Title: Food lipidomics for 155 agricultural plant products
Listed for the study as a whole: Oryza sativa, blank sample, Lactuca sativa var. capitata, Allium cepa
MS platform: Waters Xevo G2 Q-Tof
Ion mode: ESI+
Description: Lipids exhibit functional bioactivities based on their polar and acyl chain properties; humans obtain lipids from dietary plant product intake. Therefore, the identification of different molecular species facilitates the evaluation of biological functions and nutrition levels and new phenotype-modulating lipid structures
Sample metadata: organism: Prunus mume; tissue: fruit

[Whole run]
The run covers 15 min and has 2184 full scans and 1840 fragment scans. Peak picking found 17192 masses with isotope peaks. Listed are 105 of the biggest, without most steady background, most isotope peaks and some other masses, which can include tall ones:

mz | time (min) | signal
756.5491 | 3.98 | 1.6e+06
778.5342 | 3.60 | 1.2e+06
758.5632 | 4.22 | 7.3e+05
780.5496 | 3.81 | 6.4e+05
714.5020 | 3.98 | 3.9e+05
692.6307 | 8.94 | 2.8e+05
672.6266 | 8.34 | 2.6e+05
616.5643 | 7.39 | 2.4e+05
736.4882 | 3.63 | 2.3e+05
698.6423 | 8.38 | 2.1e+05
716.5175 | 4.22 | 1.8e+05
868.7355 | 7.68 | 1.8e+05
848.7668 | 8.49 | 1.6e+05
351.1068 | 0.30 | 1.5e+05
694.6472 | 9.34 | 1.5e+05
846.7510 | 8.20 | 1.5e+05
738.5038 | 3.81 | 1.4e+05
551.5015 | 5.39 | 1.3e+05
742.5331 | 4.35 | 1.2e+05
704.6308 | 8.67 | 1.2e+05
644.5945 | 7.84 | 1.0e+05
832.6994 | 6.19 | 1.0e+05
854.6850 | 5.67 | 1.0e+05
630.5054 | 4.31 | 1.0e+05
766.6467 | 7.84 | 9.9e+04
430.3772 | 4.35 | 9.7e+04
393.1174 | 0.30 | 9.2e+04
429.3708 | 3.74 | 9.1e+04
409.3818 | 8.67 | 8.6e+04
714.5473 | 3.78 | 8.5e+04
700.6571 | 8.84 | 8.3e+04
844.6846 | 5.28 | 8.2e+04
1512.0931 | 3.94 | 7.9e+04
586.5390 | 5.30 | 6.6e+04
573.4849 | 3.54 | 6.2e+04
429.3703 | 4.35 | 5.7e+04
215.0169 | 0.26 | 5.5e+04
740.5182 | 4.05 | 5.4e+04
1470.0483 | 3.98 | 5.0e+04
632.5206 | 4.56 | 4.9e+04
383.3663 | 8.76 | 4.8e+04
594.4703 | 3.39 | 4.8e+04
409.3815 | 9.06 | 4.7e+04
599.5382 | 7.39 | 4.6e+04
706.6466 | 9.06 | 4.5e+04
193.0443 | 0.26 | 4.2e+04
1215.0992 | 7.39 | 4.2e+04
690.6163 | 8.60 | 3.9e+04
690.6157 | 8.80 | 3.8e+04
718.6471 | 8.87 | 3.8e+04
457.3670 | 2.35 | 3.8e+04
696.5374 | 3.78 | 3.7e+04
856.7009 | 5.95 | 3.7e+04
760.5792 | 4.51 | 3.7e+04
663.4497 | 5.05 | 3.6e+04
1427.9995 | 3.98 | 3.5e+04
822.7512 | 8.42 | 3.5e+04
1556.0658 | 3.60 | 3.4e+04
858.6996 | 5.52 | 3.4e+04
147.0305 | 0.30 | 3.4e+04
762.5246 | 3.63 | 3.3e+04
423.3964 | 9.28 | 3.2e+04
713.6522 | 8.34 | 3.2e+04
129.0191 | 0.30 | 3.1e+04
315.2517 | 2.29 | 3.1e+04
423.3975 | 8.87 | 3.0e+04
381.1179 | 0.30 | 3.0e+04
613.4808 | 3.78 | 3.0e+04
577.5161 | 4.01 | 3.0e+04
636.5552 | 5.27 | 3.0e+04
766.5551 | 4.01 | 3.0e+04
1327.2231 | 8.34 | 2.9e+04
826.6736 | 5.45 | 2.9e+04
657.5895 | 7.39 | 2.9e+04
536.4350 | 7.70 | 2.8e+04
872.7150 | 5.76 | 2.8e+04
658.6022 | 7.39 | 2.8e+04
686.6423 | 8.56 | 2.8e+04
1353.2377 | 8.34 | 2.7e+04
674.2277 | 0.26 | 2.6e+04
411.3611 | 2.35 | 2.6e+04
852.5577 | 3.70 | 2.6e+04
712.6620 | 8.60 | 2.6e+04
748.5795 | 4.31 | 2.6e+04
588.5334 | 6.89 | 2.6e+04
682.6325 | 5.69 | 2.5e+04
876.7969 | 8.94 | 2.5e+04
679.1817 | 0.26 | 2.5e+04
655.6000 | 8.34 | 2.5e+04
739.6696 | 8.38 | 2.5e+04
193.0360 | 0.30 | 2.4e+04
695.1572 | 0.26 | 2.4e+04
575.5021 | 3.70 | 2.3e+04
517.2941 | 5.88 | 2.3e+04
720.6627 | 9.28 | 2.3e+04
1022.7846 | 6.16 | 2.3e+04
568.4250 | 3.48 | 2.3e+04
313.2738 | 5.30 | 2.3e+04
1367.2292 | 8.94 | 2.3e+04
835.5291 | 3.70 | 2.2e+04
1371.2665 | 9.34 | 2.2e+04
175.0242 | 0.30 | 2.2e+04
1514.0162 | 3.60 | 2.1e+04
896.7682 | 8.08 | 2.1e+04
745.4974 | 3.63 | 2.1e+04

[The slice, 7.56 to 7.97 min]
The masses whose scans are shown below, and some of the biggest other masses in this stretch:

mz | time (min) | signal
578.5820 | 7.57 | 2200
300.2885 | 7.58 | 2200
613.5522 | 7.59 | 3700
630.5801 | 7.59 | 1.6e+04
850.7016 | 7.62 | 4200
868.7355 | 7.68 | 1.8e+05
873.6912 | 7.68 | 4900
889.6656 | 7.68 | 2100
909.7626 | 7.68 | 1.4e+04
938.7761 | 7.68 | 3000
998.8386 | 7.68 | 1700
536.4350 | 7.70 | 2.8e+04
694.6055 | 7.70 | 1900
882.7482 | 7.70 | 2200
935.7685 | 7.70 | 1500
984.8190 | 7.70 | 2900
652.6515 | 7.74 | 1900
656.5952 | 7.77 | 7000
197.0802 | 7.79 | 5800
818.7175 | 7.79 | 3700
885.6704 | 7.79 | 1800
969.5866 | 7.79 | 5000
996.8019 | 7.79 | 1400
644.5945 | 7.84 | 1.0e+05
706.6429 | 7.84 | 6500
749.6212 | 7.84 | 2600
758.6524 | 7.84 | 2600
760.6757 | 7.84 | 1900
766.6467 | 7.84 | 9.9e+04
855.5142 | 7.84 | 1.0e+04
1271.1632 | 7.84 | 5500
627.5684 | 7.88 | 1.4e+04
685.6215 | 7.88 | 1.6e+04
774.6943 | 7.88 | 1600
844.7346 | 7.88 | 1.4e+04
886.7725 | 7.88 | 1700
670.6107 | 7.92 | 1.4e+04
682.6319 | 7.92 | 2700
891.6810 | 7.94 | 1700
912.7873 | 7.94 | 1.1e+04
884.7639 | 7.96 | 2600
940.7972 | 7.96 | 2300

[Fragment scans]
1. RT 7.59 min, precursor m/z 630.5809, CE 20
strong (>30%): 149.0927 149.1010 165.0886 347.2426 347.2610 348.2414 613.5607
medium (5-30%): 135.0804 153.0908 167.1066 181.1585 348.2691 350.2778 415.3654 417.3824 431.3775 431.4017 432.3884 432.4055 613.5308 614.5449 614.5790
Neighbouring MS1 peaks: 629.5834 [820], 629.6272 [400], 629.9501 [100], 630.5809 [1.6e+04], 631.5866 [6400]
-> Ion formula probably C41H76NO3+. Another ion of the same compound would help confirm this. Much of the strong signal is not assigned to this ion.

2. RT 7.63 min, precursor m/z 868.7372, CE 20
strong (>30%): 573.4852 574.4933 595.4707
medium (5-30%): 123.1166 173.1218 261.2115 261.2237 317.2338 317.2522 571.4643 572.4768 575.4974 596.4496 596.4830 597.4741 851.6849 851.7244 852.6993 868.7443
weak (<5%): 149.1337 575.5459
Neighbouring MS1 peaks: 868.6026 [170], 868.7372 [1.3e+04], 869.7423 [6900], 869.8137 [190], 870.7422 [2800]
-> Lipid: TG 52:6 (C55H94O6, [M+NH4]+). Only the total of carbons and double bonds is known.
Peak formulas, by exact mass: 123.1166 C9H15+; 317.2338 C17H33O5+; 573.4852 C37H65O4+; 574.4933 C37H66O4+•; 595.4707 C39H63O4+; 596.4830 C39H64O4+•; 597.4741 C38H63NO4+•; 868.7443 C55H98NO6+ precursor

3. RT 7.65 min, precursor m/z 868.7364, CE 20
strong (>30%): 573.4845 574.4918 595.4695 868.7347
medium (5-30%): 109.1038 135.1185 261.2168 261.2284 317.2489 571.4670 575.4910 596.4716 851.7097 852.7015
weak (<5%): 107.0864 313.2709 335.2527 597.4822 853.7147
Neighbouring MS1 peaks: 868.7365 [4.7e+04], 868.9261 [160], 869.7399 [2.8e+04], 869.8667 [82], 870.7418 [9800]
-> triacylglycerol; TG 52:6; C55H94O6; [M+NH4]+.
Peak formulas, by exact mass: 107.0864 C8H11+; 317.2489 C21H33O2+; 575.4910 C36H65NO4+•; 595.4695 C39H63O4+; 851.7097 C55H95O6+; 868.7347 C55H98NO6+ precursor

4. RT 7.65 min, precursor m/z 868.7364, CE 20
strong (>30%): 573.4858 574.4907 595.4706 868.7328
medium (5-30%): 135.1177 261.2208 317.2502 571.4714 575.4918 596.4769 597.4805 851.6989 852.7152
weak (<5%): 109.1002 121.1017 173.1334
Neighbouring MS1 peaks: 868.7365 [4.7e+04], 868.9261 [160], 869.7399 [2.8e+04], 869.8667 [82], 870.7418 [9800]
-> triacylglycerol; TG 52:6; C55H94O6; [M+NH4]+.
Peak formulas, by exact mass: 121.1017 C9H13+; 135.1177 C10H15+; 173.1334 C13H17+; 261.2208 C18H29O+; 571.4714 C37H63O4+; 573.4858 C37H65O4+; 595.4706 C39H63O4+; 868.7328 C55H98NO6+ precursor

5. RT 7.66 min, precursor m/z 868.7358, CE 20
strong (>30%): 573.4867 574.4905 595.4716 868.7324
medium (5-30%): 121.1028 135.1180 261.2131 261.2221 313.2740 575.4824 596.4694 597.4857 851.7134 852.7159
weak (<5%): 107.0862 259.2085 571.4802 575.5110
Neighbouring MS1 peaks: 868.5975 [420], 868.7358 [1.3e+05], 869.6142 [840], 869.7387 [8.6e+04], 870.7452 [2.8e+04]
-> Composition C55H98NO6+; not identified further. Likely class: Glycerolipids.
Peak formulas, by exact mass: 107.0862 C8H11+; 261.2221 C18H29O+; 313.2740 C19H37O3+; 573.4867 C37H65O4+; 595.4716 C39H63O4+; 596.4694 C38H62NO4+; 597.4857 C39H65O4+; 851.7134 C55H95O6+; 868.7324 C55H98NO6+ precursor

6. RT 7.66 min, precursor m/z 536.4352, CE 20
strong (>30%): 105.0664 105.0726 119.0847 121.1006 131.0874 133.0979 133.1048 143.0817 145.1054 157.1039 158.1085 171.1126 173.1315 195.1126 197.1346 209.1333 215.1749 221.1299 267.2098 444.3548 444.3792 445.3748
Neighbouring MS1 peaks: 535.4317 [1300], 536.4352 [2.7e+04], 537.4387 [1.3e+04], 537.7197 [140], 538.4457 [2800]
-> Mass differences fit C3H9NO2 to 445.3748. By mass alone: 143.0817 C6H11N2O2+, 121.1006 C9H13+, 119.0847 C9H11+.

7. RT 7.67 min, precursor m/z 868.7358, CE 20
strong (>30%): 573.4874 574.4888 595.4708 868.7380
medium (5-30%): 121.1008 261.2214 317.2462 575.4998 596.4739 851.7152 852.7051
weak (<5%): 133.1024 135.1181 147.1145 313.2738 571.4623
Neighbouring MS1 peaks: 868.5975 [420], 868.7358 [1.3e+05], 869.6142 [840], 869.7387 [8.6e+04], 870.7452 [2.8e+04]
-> Level 3: TG 52:6 | C55H94O6 | [M+NH4]+.
Peak formulas, by exact mass: 121.1008 C9H13+; 261.2214 C18H29O+; 313.2738 C19H37O3+; 317.2462 C21H33O2+; 573.4874 C37H65O4+; 595.4708 C39H63O4+; 851.7152 C55H95O6+; 852.7051 C54H94NO6+; 868.7380 C55H98NO6+ precursor

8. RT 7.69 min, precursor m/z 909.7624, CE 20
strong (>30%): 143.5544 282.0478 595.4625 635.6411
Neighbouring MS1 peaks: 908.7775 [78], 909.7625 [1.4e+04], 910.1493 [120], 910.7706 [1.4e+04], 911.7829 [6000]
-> Ion formula probably C57H101N2O6+. Another ion of the same compound would help confirm this.

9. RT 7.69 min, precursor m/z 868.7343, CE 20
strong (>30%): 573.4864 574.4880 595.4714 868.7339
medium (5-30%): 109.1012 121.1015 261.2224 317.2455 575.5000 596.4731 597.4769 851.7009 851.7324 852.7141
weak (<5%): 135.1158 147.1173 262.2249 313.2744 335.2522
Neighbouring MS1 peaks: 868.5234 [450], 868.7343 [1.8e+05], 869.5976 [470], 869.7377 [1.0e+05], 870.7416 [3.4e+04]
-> Lipid: TG 52:6 (C55H94O6, [M+NH4]+).
Peak formulas, by exact mass: 109.1012 C8H13+; 121.1015 C9H13+; 147.1173 C11H15+; 261.2224 C18H29O+; 313.2744 C19H37O3+; 573.4864 C37H65O4+; 595.4714 C39H63O4+; 868.7339 C55H98NO6+ precursor

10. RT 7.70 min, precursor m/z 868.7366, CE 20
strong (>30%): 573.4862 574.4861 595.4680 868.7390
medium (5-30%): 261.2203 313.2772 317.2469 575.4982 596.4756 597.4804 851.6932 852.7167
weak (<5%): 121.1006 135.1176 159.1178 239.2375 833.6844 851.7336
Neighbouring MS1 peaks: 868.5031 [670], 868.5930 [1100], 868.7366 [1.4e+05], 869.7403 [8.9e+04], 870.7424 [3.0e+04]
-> Composition C55H98NO6+; not identified further. Likely class: Glycerolipids.
Peak formulas, by exact mass: 121.1006 C9H13+; 135.1176 C10H15+; 159.1178 C12H15+; 239.2375 C16H31O+; 261.2203 C18H29O+; 317.2469 C21H33O2+; 573.4862 C37H65O4+; 574.4861 C36H64NO4+; 868.7390 C55H98NO6+ precursor

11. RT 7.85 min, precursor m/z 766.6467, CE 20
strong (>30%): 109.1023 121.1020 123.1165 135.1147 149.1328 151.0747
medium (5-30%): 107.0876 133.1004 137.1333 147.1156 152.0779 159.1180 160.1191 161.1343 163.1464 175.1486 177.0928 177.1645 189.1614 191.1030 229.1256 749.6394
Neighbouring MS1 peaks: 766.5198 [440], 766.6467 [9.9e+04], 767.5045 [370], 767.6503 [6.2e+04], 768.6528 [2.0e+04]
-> Tentatively Plastoquinone, CC(C)=CCCC(C)=CCCC(C)=CCCC(C)=CCCC(C)=CCCC(C)=CCCC(C)=CCCC(C)=CCCC(C)=CCC1=CC(=O)C(C)=C(C)C1=O or a related isomer (C53H80O2, [M+NH4]+). Likely class: Prenol lipids. A better scan would help confirm this.
Peak formulas, by exact mass: 121.1020 C9H13+; 123.1165 C9H15+; 133.1004 C10H13+; 137.1333 C10H17+; 149.1328 C11H17+; 151.0747 C9H11O2+; 175.1486 C13H19+; 177.1645 C13H21+
Ranked candidates for C53H80O2 [M+NH4]+: Plastoquinone, CC(C)=CCCC(C)=CCCC(C)=CCCC(C)=CCCC(C)=CCCC(C)=CCCC(C)=CCCC(C)=CCCC(C)=CCC1=CC(=O)C(C)=C(C)C1=O 0.28; CC(C)=CCCC(C)=CCCC(C)=CCCC(C)=CCCC(C)=CCCC=C(C)CCC(C)=CCCC(C)=CCCC(C)=CCC1=CC(=O)C(C)=C(C)C1=O 0.05; CC(C)=CCCC(C)=CCCC(C)=CCCC(C)=CCCC(C)=CCCC(C)=CCCC(C)=CCCC(C)=CCCC(C)=CCCC1=CC(=O)C=C(C)C1=O 0.03; not listed 0.64

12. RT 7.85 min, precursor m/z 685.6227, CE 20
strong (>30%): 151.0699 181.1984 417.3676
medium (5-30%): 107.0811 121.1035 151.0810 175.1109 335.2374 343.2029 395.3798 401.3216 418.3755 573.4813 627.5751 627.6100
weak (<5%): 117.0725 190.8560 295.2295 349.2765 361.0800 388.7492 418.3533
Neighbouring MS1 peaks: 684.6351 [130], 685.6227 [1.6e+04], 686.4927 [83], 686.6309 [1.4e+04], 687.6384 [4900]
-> Composition C44H81N2O3+; not identified further. Another ion of the same compound would help confirm this. Much of the strong signal is not assigned to this ion.

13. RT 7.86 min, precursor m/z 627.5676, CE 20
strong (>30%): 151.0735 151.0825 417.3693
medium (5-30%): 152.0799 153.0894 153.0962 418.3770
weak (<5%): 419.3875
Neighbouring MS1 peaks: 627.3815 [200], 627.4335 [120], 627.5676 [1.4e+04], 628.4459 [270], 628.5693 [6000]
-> Ion formula probably C42H75O3+. Another ion of the same compound would help confirm this. Much of the strong signal is not assigned to this ion.

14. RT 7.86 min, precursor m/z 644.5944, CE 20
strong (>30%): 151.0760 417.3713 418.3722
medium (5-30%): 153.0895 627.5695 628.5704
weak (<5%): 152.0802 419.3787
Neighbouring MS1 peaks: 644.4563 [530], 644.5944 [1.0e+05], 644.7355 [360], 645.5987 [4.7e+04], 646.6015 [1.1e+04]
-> Mass differences fit NH3 to 627.5695. By mass alone: 151.0760 C9H11O2+.

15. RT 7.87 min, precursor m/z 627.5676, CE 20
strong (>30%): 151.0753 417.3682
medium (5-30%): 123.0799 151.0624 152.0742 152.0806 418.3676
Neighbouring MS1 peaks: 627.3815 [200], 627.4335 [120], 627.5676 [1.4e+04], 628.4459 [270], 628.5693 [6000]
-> Ion formula probably C42H75O3+. Another ion of the same compound would help confirm this. Much of the strong signal is not assigned to this ion.

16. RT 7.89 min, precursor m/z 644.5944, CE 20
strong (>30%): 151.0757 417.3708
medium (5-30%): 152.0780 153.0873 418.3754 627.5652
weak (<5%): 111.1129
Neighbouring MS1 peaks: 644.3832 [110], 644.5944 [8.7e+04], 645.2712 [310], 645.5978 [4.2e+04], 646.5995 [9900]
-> Ranked ion formulas (unconfirmed): C42H78NO3+, score 0.64. Assuming C42H78NO3+: assigned product ions: 417.3708 C28H49O2+, 151.0757 C9H11O2+.

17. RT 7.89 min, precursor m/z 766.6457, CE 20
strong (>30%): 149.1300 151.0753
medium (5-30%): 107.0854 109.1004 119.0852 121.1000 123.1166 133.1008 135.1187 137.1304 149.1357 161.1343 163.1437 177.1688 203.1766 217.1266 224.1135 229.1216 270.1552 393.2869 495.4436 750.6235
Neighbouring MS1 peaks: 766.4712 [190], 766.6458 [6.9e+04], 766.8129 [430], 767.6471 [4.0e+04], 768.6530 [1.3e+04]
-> Tentatively Plastoquinone, CC(C)=CCCC(C)=CCCC(C)=CCCC(C)=CCCC(C)=CCCC(C)=CCCC(C)=CCCC(C)=CCCC(C)=CCC1=CC(=O)C(C)=C(C)C1=O or a related isomer (C53H80O2, [M+NH4]+). Likely class: Prenol lipids. A better scan would help confirm this.
Peak formulas, by exact mass: 107.0854 C8H11+; 109.1004 C8H13+; 119.0852 C9H11+; 123.1166 C9H15+; 133.1008 C10H13+; 151.0753 C9H11O2+; 229.1216 C15H17O2+
Ranked candidates for C53H80O2 [M+NH4]+: Plastoquinone, CC(C)=CCCC(C)=CCCC(C)=CCCC(C)=CCCC(C)=CCCC(C)=CCCC(C)=CCCC(C)=CCCC(C)=CCC1=CC(=O)C(C)=C(C)C1=O 0.28; CC(C)=CCCC(C)=CCCC(C)=CCCC(C)=CCCC(C)=CCCC=C(C)CCC(C)=CCCC(C)=CCCC(C)=CCC1=CC(=O)C(C)=C(C)C1=O 0.05; CC(C)=CCCC(C)=CCCC(C)=CCCC(C)=CCCC(C)=CCCC(C)=CCCC(C)=CCCC(C)=CCCC(C)=CCCC1=CC(=O)C=C(C)C1=O 0.03; not listed 0.64

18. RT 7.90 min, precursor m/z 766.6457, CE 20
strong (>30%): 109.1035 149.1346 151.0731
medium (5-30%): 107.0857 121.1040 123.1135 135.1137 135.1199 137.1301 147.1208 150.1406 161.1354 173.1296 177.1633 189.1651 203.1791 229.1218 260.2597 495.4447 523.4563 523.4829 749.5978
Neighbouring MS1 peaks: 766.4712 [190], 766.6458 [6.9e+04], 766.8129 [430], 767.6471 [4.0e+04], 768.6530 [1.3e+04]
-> Ion formula probably C53H84NO2+. A better scan would help confirm this. Much of the strong signal is not assigned to this ion.

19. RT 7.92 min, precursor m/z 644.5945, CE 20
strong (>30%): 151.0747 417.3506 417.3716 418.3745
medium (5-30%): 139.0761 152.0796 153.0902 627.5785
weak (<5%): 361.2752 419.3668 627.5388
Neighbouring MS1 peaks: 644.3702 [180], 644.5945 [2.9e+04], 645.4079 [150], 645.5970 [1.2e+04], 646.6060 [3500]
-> Ranked ion formulas (unconfirmed): C42H78NO3+, score 0.80. Assuming C42H78NO3+: assigned product ions: 417.3716 C28H49O2+, 361.2752 C23H37O3+, 153.0902 C9H13O2+, 151.0747 C9H11O2+, 139.0761 C8H11O2+.

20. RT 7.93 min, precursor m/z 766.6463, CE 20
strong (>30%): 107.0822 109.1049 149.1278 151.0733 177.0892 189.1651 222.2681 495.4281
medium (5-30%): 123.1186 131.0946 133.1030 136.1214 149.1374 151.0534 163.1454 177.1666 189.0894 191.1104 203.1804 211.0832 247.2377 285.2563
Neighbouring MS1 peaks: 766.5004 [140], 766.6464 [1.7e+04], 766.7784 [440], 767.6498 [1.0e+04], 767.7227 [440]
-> Ion formula probably C53H84NO2+. A better scan would help confirm this. Much of the strong signal is not assigned to this ion.

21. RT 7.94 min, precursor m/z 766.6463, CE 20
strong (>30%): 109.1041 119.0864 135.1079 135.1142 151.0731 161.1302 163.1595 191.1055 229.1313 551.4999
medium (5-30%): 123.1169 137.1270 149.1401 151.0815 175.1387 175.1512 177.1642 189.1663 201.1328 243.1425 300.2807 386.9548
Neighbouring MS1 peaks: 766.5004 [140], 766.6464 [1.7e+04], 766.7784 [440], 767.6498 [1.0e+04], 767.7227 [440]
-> Ion formula probably C53H84NO2+. A better scan would help confirm this. Much of the strong signal is not assigned to this ion.

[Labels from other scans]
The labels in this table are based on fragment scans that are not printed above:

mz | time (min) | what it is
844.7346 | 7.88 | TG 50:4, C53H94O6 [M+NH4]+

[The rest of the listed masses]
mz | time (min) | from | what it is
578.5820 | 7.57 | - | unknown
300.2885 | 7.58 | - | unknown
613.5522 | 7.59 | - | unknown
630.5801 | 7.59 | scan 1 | tentatively C41H76NO3+ (the spectrum may be mixed)
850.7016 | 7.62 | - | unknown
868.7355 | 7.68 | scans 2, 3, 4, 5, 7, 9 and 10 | TG 52:6, C55H94O6 [M+NH4]+
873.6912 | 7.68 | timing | probably [M+Na]+ of the molecule that gives 868.7355 (TG 52:6)
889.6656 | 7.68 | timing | probably [M+K]+ of the molecule that gives 868.7355 (TG 52:6)
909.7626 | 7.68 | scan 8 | tentatively C57H101N2O6+
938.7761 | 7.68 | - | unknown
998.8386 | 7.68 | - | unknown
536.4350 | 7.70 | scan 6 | unknown
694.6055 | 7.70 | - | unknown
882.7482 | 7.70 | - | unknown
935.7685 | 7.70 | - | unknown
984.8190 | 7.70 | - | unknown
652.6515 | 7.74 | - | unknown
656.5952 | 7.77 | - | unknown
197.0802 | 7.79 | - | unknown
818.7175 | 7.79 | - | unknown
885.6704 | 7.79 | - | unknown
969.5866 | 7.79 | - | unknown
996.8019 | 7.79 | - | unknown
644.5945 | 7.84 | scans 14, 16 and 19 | unknown
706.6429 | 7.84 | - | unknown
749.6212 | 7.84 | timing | probably [M+H]+ of the molecule that gives 766.6467 (tentatively Plastoquinone or an isomer)
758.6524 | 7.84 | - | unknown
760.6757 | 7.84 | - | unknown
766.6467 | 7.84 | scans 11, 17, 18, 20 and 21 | tentatively Plastoquinone or an isomer, C53H80O2 [M+NH4]+
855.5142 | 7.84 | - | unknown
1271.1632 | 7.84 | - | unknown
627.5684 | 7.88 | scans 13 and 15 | tentatively C42H75O3+ (the spectrum may be mixed)
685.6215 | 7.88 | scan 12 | probably C44H81N2O3+ (the spectrum may be mixed)
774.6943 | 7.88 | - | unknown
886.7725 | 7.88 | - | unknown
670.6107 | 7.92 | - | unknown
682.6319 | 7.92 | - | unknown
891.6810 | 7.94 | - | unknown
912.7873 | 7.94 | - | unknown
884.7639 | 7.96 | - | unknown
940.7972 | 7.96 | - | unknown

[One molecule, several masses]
- At 7.68 min, 3 masses probably come from one molecule, TG 52:6 (C55H94O6): 868.7355 [M+NH4]+, 873.6912 [M+Na]+ and 889.6656 [M+K]+.
- At 7.84 min, 2 masses probably come from one molecule, tentatively Plastoquinone or an isomer (C53H80O2): 766.6467 [M+NH4]+ and 749.6212 [M+H]+.